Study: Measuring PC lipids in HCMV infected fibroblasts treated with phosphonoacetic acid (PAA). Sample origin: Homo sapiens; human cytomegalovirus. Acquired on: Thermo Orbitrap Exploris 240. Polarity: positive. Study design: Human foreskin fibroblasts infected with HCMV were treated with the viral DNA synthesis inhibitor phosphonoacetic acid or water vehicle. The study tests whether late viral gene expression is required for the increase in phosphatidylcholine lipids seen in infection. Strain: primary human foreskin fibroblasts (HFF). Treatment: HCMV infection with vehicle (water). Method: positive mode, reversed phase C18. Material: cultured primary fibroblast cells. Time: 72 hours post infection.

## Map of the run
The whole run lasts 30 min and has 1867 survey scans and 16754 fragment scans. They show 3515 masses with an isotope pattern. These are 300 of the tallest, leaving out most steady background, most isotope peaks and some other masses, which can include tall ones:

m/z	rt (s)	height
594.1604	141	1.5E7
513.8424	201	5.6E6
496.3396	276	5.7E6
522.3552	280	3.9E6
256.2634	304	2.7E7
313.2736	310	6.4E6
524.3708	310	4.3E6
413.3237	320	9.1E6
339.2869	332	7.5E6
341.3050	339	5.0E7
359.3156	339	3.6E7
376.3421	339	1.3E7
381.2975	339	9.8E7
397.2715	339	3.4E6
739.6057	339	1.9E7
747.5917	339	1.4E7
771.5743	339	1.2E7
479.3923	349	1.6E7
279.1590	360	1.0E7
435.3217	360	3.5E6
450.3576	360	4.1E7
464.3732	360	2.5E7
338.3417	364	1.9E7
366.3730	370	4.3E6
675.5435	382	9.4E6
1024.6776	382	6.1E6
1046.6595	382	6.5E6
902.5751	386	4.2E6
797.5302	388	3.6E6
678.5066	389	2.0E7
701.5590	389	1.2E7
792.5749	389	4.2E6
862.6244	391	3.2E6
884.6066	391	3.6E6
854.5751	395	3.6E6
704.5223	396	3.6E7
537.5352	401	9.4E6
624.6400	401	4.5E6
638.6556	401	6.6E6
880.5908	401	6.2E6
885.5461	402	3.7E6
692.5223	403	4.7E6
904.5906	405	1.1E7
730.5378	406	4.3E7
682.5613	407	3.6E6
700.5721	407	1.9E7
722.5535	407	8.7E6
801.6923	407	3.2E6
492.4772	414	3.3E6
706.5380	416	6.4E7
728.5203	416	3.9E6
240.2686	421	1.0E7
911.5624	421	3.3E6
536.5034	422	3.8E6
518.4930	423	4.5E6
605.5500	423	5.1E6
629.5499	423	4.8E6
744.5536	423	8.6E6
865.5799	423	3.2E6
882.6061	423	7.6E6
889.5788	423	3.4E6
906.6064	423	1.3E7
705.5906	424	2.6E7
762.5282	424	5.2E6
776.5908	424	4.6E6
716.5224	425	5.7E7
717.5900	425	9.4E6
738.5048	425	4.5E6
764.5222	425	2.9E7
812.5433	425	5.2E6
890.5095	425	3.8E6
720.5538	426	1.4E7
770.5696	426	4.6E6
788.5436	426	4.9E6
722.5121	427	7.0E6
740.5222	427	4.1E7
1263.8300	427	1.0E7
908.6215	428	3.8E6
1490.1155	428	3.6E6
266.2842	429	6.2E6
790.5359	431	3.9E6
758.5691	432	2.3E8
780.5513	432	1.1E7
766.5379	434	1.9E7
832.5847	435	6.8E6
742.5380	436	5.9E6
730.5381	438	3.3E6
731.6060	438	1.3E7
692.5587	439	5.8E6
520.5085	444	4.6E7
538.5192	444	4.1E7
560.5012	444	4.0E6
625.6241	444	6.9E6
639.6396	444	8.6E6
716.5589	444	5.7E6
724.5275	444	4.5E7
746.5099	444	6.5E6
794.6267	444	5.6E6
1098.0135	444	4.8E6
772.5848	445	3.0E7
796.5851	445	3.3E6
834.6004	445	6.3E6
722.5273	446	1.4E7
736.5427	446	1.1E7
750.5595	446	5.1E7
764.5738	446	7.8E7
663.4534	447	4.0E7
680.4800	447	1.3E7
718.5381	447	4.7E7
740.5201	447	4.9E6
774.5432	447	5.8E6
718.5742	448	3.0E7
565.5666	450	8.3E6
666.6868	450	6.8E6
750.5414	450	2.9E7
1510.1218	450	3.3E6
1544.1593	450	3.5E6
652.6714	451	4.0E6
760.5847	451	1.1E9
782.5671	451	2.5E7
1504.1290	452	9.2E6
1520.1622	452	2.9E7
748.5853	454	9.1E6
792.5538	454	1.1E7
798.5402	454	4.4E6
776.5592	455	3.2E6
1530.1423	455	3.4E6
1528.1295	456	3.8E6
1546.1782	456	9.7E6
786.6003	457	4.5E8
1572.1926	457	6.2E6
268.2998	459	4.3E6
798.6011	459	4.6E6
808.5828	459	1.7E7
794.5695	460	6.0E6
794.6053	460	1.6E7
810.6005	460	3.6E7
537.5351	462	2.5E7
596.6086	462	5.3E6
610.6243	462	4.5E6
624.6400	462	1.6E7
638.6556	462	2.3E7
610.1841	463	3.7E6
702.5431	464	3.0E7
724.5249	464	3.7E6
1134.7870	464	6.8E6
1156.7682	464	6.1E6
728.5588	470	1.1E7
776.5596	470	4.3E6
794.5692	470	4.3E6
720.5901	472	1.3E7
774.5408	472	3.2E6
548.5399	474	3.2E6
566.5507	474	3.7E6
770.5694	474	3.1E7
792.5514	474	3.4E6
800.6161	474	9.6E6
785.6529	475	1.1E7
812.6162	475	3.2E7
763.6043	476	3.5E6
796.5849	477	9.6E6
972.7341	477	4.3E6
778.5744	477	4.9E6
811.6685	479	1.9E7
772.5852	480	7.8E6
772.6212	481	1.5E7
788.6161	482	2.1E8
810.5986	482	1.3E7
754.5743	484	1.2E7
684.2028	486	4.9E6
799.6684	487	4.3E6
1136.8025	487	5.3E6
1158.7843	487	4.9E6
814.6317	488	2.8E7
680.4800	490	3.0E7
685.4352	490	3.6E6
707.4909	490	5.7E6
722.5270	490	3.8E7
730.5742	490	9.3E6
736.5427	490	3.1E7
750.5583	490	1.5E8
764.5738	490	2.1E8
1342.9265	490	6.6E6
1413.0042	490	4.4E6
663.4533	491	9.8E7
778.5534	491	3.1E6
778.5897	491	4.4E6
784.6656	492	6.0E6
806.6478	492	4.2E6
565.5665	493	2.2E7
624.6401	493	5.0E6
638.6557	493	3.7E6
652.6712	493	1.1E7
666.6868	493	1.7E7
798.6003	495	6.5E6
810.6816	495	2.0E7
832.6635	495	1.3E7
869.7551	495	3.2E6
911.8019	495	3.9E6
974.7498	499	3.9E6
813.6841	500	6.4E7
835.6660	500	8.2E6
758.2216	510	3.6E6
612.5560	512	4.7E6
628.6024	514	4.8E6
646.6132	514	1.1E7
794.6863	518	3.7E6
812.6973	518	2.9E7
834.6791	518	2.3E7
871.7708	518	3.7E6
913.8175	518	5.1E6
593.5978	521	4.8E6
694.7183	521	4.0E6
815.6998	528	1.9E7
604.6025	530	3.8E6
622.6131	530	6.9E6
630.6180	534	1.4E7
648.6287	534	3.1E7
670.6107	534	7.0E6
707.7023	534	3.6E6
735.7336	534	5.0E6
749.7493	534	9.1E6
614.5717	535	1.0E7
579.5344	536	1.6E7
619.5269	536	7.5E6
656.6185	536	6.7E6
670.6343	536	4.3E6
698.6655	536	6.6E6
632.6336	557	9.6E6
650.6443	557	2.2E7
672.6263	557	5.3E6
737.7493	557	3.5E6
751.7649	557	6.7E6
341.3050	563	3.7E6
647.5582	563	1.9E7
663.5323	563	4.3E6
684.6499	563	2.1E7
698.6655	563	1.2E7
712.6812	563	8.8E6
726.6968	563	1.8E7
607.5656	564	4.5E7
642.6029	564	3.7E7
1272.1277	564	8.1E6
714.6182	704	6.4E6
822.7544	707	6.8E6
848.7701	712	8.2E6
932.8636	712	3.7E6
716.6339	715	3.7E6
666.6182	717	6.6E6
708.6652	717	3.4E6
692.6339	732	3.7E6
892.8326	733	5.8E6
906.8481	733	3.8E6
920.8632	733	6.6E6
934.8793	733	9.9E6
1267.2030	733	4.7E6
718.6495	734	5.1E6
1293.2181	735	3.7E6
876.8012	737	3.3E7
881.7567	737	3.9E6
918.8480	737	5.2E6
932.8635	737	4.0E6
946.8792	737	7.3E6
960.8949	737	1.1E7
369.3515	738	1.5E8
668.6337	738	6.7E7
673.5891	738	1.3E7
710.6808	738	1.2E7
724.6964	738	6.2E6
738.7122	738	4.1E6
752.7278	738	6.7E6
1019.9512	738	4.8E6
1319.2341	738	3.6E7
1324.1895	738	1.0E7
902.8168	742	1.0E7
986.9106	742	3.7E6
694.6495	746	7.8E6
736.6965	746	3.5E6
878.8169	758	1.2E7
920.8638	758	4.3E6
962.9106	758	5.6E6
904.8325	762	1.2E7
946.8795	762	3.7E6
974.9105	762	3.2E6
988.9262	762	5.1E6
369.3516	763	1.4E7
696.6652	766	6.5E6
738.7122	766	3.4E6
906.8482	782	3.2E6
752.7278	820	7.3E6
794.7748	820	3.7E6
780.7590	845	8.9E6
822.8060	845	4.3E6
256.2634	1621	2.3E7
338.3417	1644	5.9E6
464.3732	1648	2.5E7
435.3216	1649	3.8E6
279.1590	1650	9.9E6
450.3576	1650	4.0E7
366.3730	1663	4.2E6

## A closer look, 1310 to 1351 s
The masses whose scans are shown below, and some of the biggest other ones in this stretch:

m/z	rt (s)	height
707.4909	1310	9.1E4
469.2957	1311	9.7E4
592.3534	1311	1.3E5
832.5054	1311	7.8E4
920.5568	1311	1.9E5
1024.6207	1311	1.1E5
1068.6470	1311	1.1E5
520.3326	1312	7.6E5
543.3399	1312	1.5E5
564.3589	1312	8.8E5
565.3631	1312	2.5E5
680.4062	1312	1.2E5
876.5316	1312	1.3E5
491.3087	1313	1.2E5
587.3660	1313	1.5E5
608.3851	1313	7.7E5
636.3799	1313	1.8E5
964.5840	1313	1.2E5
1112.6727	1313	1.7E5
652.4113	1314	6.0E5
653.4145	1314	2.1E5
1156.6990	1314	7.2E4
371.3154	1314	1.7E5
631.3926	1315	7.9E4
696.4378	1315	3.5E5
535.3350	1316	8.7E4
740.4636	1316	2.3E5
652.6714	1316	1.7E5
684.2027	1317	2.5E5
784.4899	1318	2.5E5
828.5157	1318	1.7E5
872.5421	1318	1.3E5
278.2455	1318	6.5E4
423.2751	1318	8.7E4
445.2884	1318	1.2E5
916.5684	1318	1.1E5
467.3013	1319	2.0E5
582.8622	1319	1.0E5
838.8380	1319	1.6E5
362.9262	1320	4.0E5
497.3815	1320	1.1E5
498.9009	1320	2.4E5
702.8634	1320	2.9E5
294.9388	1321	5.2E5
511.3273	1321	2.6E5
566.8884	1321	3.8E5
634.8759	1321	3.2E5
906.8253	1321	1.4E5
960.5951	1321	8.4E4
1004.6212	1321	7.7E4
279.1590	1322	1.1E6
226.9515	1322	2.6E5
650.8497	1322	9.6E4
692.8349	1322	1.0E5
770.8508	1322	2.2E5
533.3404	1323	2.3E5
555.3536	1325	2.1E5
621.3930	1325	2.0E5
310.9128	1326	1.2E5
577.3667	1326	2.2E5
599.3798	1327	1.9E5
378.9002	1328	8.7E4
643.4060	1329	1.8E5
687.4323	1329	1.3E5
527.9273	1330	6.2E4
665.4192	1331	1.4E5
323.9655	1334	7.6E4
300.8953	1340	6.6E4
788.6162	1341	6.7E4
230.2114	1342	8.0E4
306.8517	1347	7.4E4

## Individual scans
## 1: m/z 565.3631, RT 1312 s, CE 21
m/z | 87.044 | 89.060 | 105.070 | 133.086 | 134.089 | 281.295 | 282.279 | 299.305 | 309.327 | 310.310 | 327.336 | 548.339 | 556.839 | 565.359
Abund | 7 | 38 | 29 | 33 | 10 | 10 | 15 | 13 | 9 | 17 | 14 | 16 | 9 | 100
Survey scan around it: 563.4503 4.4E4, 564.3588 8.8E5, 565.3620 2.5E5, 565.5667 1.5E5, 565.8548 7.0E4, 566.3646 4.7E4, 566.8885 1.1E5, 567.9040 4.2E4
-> Ion formula probably C24H54NO13+. The selected precursor is its M+1 isotope peak. Estimated probability 0.72.

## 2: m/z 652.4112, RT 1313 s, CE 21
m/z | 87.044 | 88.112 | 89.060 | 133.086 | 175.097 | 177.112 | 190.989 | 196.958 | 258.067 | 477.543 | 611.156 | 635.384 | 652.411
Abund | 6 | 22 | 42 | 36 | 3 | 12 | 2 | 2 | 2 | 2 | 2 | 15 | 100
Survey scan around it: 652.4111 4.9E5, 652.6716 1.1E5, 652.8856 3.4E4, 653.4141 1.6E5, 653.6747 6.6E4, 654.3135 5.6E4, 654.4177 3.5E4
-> Ion formula probably C28H62NO15+. Estimated probability 0.90.
Fragment ions: m/z 87.044 C4H7O2+; m/z 89.060 C4H9O2+; m/z 133.086 C6H13O3+; m/z 175.097 C8H15O4+; m/z 177.112 C8H17O4+; m/z 635.384 C28H59O15+ (NH3 lost); m/z 652.411 precursor

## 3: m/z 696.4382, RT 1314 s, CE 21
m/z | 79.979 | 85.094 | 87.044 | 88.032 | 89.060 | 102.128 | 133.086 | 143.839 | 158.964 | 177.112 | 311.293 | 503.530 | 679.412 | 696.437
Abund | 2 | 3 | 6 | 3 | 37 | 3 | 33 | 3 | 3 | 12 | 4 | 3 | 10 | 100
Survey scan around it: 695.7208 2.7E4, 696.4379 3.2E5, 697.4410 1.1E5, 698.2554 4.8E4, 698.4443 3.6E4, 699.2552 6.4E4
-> [M+NH4]+ of C30H62O16, probably HO-PEG15-OH, OCCOCCOCCOCCOCCOCCOCCOCCOCCOCCOCCOCCOCCOCCOCCO. Estimated probability 0.85.
Chance of each structure for C30H62O16 [M+NH4]+: 0.85 HO-PEG15-OH, OCCOCCOCCOCCOCCOCCOCCOCCOCCOCCOCCOCCOCCOCCOCCO; 0.15 other
Fragment ions: m/z 87.044 C4H7O2+; m/z 89.060 C4H9O2+; m/z 133.086 C6H13O3+; m/z 177.112 C8H17O4+; m/z 679.412 C30H63O16+ (NH3 lost); m/z 696.437 precursor

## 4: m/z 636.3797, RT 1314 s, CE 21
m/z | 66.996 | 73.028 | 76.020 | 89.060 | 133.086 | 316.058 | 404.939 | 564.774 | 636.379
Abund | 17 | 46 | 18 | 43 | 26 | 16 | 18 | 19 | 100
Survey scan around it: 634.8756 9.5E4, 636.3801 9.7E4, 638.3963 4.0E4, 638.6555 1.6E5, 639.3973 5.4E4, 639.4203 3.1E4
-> Tentatively O=C(O)CCOCCOCCOCCOCCOCCOCCOCCOCCOCCOCCOCCOCCO (C27H54O15, [M+NH4]+). Estimated probability 0.65.
Chance of each structure for C27H54O15 [M+NH4]+: 0.65 O=C(O)CCOCCOCCOCCOCCOCCOCCOCCOCCOCCOCCOCCOCCO; 0.35 other
Fragment ions: m/z 73.028 C3H5O2+; m/z 89.060 C4H9O2+; m/z 133.086 C6H13O3+; m/z 636.379 precursor

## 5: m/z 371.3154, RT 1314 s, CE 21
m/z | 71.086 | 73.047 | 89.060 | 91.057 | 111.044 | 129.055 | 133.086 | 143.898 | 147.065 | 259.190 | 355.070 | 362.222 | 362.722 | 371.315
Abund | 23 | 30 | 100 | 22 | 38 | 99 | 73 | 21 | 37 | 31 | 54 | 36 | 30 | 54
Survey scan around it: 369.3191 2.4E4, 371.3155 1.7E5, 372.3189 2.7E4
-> Ion formula probably C22H43O4+. Estimated probability 0.58.
Fragment ions: m/z 71.086 C5H11+; m/z 111.044 C6H7O2+; m/z 129.055 C6H9O3+; m/z 147.065 C6H11O4+; m/z 259.190 C14H27O4+ (C8H16 lost); m/z 371.315 precursor

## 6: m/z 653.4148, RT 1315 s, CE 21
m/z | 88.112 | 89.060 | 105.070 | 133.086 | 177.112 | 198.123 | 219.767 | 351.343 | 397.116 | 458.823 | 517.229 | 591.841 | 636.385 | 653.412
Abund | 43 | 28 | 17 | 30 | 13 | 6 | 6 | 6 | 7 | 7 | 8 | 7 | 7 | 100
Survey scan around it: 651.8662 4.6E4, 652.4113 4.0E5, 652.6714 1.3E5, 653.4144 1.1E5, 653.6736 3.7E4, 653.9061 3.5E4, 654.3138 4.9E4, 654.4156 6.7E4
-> The ion is C28H62NO15+. The selected precursor is its M+1 isotope peak. Estimated probability 0.98.

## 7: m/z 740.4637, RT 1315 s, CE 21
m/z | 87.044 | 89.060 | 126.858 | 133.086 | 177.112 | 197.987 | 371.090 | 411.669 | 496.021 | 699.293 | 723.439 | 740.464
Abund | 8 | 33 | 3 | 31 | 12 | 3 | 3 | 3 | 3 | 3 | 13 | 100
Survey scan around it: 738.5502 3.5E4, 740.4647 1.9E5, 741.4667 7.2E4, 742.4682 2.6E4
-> Tentatively HO-PEG16-OH, OCCOCCOCCOCCOCCOCCOCCOCCOCCOCCOCCOCCOCCOCCOCCOCCO (C32H66O17, [M+NH4]+). Estimated probability 0.65. Class: Organooxygen compounds.
Chance of each structure for C32H66O17 [M+NH4]+: 0.65 HO-PEG16-OH, OCCOCCOCCOCCOCCOCCOCCOCCOCCOCCOCCOCCOCCOCCOCCOCCO; 0.35 other
Fragment ions: m/z 87.044 C4H7O2+; m/z 89.060 C4H9O2+; m/z 133.086 C6H13O3+; m/z 177.112 C8H17O4+; m/z 723.439 C32H67O17+ (NH3 lost); m/z 740.464 precursor

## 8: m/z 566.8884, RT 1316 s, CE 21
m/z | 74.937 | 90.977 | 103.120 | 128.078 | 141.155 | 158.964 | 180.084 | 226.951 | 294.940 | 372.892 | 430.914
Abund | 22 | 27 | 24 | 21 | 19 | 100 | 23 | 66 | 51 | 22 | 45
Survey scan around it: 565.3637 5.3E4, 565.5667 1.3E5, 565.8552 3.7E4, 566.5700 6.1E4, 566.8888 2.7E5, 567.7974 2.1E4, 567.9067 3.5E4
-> Reads as salt cluster ion. Estimated probability 0.65.

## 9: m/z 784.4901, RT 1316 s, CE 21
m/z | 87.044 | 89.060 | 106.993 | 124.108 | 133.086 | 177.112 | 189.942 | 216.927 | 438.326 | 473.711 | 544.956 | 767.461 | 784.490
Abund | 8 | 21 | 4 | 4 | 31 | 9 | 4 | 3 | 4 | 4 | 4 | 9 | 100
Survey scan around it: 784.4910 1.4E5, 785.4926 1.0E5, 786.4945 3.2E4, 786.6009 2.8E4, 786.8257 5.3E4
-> [M+NH4]+ of C34H70O18, probably HO-PEG17-OH, OCCOCCOCCOCCOCCOCCOCCOCCOCCOCCOCCOCCOCCOCCOCCOCCOCCO. Estimated probability 0.83.
Chance of each structure for C34H70O18 [M+NH4]+: 0.83 HO-PEG17-OH, OCCOCCOCCOCCOCCOCCOCCOCCOCCOCCOCCOCCOCCOCCOCCOCCOCCO; 0.17 other
Fragment ions: m/z 87.044 C4H7O2+; m/z 89.060 C4H9O2+; m/z 133.086 C6H13O3+; m/z 177.112 C8H17O4+; m/z 767.461 C34H71O18+ (NH3 lost); m/z 784.490 precursor

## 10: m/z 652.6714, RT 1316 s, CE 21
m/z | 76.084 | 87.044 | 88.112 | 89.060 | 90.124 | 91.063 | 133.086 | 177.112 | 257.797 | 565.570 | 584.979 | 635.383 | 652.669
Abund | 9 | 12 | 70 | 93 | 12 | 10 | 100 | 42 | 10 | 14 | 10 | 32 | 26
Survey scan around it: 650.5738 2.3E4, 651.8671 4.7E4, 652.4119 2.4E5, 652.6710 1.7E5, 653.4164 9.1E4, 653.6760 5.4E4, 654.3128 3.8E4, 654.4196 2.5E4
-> No annotation. The spectrum may be mixed.

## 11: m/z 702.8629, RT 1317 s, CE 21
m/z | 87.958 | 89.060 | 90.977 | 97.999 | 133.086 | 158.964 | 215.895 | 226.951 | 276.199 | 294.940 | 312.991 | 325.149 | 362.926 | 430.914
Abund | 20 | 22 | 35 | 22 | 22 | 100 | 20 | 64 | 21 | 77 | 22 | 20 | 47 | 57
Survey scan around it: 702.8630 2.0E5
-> Reads as salt cluster ion. Estimated probability 0.64.

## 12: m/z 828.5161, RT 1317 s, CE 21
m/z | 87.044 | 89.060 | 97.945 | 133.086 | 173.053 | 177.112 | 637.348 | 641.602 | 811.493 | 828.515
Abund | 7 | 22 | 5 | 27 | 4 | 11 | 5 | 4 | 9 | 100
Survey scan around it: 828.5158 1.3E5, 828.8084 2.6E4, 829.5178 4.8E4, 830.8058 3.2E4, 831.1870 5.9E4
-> Tentatively OCCOCCOCCOCCOCCOCCOCCOCCOCCOCCOCCOCCOCCOCCOCCOCCOCCOCCO (C36H74O19, [M+NH4]+). Estimated probability 0.66. Class: Organooxygen compounds.
Chance of each structure for C36H74O19 [M+NH4]+: 0.66 OCCOCCOCCOCCOCCOCCOCCOCCOCCOCCOCCOCCOCCOCCOCCOCCOCCOCCO; 0.34 other
Fragment ions: m/z 87.044 C4H7O2+; m/z 89.060 C4H9O2+; m/z 133.086 C6H13O3+; m/z 177.112 C8H17O4+; m/z 828.515 precursor

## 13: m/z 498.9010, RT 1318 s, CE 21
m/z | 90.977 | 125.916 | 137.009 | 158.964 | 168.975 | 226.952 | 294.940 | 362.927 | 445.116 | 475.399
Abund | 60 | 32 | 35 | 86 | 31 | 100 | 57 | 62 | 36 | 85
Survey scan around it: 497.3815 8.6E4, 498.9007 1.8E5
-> Reads as salt cluster ion. Estimated probability 0.80.

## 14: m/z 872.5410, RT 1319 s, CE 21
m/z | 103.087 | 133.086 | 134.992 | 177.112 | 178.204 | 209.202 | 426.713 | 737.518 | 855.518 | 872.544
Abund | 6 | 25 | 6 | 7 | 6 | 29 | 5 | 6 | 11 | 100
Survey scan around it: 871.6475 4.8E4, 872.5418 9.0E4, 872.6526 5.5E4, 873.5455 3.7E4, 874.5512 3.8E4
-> Unknown.

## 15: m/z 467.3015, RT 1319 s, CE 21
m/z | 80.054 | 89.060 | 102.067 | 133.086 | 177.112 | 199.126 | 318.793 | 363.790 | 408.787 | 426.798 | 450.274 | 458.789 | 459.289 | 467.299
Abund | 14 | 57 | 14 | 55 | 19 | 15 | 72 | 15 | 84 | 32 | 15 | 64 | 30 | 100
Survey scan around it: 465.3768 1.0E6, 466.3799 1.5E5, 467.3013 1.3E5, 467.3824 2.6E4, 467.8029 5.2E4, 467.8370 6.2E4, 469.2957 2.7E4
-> No annotation. The spectrum may be mixed.

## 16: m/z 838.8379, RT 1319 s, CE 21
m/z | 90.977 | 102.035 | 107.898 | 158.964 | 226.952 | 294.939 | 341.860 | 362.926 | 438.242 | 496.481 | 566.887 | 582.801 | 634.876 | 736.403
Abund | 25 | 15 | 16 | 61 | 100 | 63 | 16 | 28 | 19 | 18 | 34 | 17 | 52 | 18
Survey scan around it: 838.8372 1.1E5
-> Reads as salt cluster ion. A better scan would help confirm this. Estimated probability 0.75.

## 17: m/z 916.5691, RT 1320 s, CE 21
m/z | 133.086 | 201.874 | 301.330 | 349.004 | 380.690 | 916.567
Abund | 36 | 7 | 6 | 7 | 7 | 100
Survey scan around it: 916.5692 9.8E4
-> [M+NH4]+ of C40H82O21, probably OCCOCCOCCOCCOCCOCCOCCOCCOCCOCCOCCOCCOCCOCCOCCOCCOCCOCCOCCOCCO. Estimated probability 0.70.
Chance of each structure for C40H82O21 [M+NH4]+: 0.70 OCCOCCOCCOCCOCCOCCOCCOCCOCCOCCOCCOCCOCCOCCOCCOCCOCCOCCOCCOCCO; 0.30 other
Fragment ions: m/z 133.086 C6H13O3+; m/z 349.004 C11H9O13+; m/z 916.567 precursor

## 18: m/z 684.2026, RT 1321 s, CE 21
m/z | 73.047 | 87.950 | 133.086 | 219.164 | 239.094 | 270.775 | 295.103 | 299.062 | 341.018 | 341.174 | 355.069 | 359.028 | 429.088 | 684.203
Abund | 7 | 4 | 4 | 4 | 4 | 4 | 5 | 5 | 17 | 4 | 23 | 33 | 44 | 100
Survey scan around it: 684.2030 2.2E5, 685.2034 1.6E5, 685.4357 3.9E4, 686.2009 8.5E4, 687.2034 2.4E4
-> Reads as siloxane background ion. Estimated probability 0.95.

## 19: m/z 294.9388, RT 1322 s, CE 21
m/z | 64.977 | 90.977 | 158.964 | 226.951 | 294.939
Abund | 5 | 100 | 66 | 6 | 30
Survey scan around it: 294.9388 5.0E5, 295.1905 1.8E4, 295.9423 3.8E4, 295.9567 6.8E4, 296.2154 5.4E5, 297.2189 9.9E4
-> Reads as salt cluster ion. Estimated probability 0.80.

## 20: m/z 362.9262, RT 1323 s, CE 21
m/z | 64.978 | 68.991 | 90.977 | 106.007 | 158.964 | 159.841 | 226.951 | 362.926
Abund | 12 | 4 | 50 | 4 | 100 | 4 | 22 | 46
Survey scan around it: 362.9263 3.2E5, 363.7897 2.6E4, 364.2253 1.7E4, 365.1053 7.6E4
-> Reads as salt cluster ion. Estimated probability 0.94.

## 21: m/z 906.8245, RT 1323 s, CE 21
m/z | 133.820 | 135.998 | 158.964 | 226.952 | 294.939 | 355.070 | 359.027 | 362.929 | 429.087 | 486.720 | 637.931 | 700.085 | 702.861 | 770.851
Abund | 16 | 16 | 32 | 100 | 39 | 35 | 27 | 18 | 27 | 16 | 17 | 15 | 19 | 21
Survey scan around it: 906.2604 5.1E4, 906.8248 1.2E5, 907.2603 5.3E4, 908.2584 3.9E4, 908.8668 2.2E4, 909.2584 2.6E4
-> Reads as salt cluster ion. A better scan would help confirm this. Estimated probability 0.88.

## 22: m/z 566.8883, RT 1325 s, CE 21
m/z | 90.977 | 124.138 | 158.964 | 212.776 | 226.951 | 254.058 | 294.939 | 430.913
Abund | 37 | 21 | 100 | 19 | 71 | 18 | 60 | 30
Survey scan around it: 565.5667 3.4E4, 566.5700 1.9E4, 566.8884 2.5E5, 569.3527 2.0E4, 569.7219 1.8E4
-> Reads as salt cluster ion. Estimated probability 0.80.

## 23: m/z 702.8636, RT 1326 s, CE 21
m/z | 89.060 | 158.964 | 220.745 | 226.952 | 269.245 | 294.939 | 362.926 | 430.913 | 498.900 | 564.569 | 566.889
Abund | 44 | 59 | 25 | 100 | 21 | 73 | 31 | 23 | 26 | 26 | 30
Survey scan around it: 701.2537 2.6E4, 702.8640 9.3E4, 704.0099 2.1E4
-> Reads as salt cluster ion. Estimated probability 0.64.

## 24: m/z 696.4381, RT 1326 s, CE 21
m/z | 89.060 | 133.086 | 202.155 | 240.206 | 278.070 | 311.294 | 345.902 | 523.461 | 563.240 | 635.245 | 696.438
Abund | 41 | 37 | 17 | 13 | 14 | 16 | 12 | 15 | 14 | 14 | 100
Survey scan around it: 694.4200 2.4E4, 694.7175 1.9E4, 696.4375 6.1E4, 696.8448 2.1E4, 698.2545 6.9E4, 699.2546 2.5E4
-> [M+NH4]+ of C30H62O16, probably HO-PEG15-OH, OCCOCCOCCOCCOCCOCCOCCOCCOCCOCCOCCOCCOCCOCCOCCO. A better scan would help confirm this. Estimated probability 0.78.
Chance of each structure for C30H62O16 [M+NH4]+: 0.78 HO-PEG15-OH, OCCOCCOCCOCCOCCOCCOCCOCCOCCOCCOCCOCCOCCOCCOCCO; 0.22 other
Fragment ions: m/z 89.060 C4H9O2+; m/z 133.086 C6H13O3+; m/z 311.294 C20H39O2+; m/z 696.438 precursor

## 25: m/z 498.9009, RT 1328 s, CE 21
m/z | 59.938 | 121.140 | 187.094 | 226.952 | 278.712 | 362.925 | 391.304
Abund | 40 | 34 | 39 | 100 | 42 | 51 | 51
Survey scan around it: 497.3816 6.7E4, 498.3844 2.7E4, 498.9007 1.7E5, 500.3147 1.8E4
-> Reads as salt cluster ion. Estimated probability 0.65.

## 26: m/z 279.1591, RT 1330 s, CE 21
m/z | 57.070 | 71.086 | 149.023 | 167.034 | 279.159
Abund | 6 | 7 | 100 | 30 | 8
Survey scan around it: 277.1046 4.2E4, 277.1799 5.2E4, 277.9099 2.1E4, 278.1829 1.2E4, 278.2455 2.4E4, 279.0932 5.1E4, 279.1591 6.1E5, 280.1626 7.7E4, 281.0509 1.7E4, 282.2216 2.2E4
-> Tentatively MEHP, CCCCC(CC)COC(=O)c1ccccc1C(=O)O (C16H22O4, [M+H]+). Estimated probability 0.67.
Chance of each structure for C16H22O4 [M+H]+: 0.67 MEHP, CCCCC(CC)COC(=O)c1ccccc1C(=O)O; 0.04 Octyl hydrogen phthalate, CCCCCCCCOC(=O)c1ccccc1C(=O)O; 0.29 other
Fragment ions: m/z 57.070 C4H9+; m/z 71.086 C5H11+; m/z 149.023 C8H5O3+ (C8H18O lost); m/z 167.034 C8H7O4+ (C8H16 lost); m/z 279.159 precursor

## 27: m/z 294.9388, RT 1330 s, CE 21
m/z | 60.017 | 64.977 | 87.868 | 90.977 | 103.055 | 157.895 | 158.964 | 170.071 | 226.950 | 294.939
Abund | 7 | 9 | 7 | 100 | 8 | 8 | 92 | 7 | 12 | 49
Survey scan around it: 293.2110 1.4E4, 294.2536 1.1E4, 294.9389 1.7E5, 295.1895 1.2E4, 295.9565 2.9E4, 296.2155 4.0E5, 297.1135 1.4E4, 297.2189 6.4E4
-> Reads as salt cluster ion. Estimated probability 0.80.

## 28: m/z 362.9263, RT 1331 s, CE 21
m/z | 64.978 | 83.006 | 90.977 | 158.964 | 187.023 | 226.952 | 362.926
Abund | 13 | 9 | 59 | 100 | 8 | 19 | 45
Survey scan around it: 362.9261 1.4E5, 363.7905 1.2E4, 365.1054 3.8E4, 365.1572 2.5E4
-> Reads as salt cluster ion. Estimated probability 0.94.

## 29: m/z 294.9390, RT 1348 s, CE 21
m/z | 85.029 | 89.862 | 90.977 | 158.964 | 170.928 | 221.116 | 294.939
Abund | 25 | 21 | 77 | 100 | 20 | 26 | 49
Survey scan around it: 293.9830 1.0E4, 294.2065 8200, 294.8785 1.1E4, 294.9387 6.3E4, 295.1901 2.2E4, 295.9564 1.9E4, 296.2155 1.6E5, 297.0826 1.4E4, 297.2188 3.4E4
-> Reads as salt cluster ion. Estimated probability 0.80.

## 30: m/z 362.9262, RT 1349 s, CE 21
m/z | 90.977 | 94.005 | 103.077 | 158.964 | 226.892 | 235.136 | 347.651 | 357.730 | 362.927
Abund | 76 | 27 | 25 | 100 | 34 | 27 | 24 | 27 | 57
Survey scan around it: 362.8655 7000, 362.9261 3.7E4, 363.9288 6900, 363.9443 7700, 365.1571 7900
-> Reads as salt cluster ion. Estimated probability 0.65.

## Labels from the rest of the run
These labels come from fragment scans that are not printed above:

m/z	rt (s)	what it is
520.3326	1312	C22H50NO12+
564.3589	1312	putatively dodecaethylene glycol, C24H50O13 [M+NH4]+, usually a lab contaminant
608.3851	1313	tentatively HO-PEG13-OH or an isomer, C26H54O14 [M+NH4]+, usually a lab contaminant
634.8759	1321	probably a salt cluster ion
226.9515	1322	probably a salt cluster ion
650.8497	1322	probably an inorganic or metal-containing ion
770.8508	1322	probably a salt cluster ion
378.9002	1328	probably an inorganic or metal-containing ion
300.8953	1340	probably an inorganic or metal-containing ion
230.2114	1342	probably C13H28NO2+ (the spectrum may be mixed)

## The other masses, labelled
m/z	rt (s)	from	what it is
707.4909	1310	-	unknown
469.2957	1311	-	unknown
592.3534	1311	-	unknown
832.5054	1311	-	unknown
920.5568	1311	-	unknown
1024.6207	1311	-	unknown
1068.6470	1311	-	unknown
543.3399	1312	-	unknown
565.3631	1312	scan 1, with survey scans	probably an isotope peak of 564.3589
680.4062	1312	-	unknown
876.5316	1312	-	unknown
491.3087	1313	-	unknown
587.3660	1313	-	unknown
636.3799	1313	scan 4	tentatively O=C(O)CCOCCOCCOCCOCCOCCOCCOCCOCCOCCOCCOCCOCCO, C27H54O15 [M+NH4]+, usually a lab contaminant
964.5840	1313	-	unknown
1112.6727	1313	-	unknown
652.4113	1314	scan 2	tentatively C28H62NO15+
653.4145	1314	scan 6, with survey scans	probably an isotope peak of 652.4113
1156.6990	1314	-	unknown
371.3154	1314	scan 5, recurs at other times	tentatively C22H43O4+ (perhaps background, or a peak's tail)
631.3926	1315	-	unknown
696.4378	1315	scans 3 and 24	likely HO-PEG15-OH, C30H62O16 [M+NH4]+, usually a lab contaminant
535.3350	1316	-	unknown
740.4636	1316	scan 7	tentatively HO-PEG16-OH, C32H66O17 [M+NH4]+, usually a lab contaminant
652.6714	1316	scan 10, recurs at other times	unknown (perhaps background, or a peak's tail)
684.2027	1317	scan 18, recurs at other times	probably a siloxane background ion (perhaps background, or a peak's tail)
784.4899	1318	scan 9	likely HO-PEG17-OH, C34H70O18 [M+NH4]+, usually a lab contaminant
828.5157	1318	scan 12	tentatively OCCOCCOCCOCCOCCOCCOCCOCCOCCOCCOCCOCCOCCOCCOCCOCCOCCOCCO, C36H74O19 [M+NH4]+, usually a lab contaminant
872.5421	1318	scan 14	unknown
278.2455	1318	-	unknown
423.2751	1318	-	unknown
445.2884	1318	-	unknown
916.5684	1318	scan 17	likely OCCOCCOCCOCCOCCOCCOCCOCCOCCOCCOCCOCCOCCOCCOCCOCCOCCOCCOCCOCCO, C40H82O21 [M+NH4]+, usually a lab contaminant
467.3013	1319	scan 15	unknown
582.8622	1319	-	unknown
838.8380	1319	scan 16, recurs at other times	probably a salt cluster ion (perhaps background, or a peak's tail)
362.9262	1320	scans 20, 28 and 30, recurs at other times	probably a salt cluster ion (perhaps background, or a peak's tail)
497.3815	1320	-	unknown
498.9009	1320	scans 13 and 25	probably a salt cluster ion
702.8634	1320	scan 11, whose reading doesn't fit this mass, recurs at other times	unknown (perhaps background, or a peak's tail)
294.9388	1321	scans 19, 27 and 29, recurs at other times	probably a salt cluster ion (perhaps background, or a peak's tail)
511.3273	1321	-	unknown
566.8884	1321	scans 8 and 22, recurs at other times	probably a salt cluster ion (perhaps background, or a peak's tail)
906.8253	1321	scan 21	probably a salt cluster ion
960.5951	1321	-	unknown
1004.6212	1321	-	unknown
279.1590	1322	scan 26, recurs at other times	tentatively MEHP, C16H22O4 [M+H]+, usually a lab contaminant (perhaps background, or a peak's tail)
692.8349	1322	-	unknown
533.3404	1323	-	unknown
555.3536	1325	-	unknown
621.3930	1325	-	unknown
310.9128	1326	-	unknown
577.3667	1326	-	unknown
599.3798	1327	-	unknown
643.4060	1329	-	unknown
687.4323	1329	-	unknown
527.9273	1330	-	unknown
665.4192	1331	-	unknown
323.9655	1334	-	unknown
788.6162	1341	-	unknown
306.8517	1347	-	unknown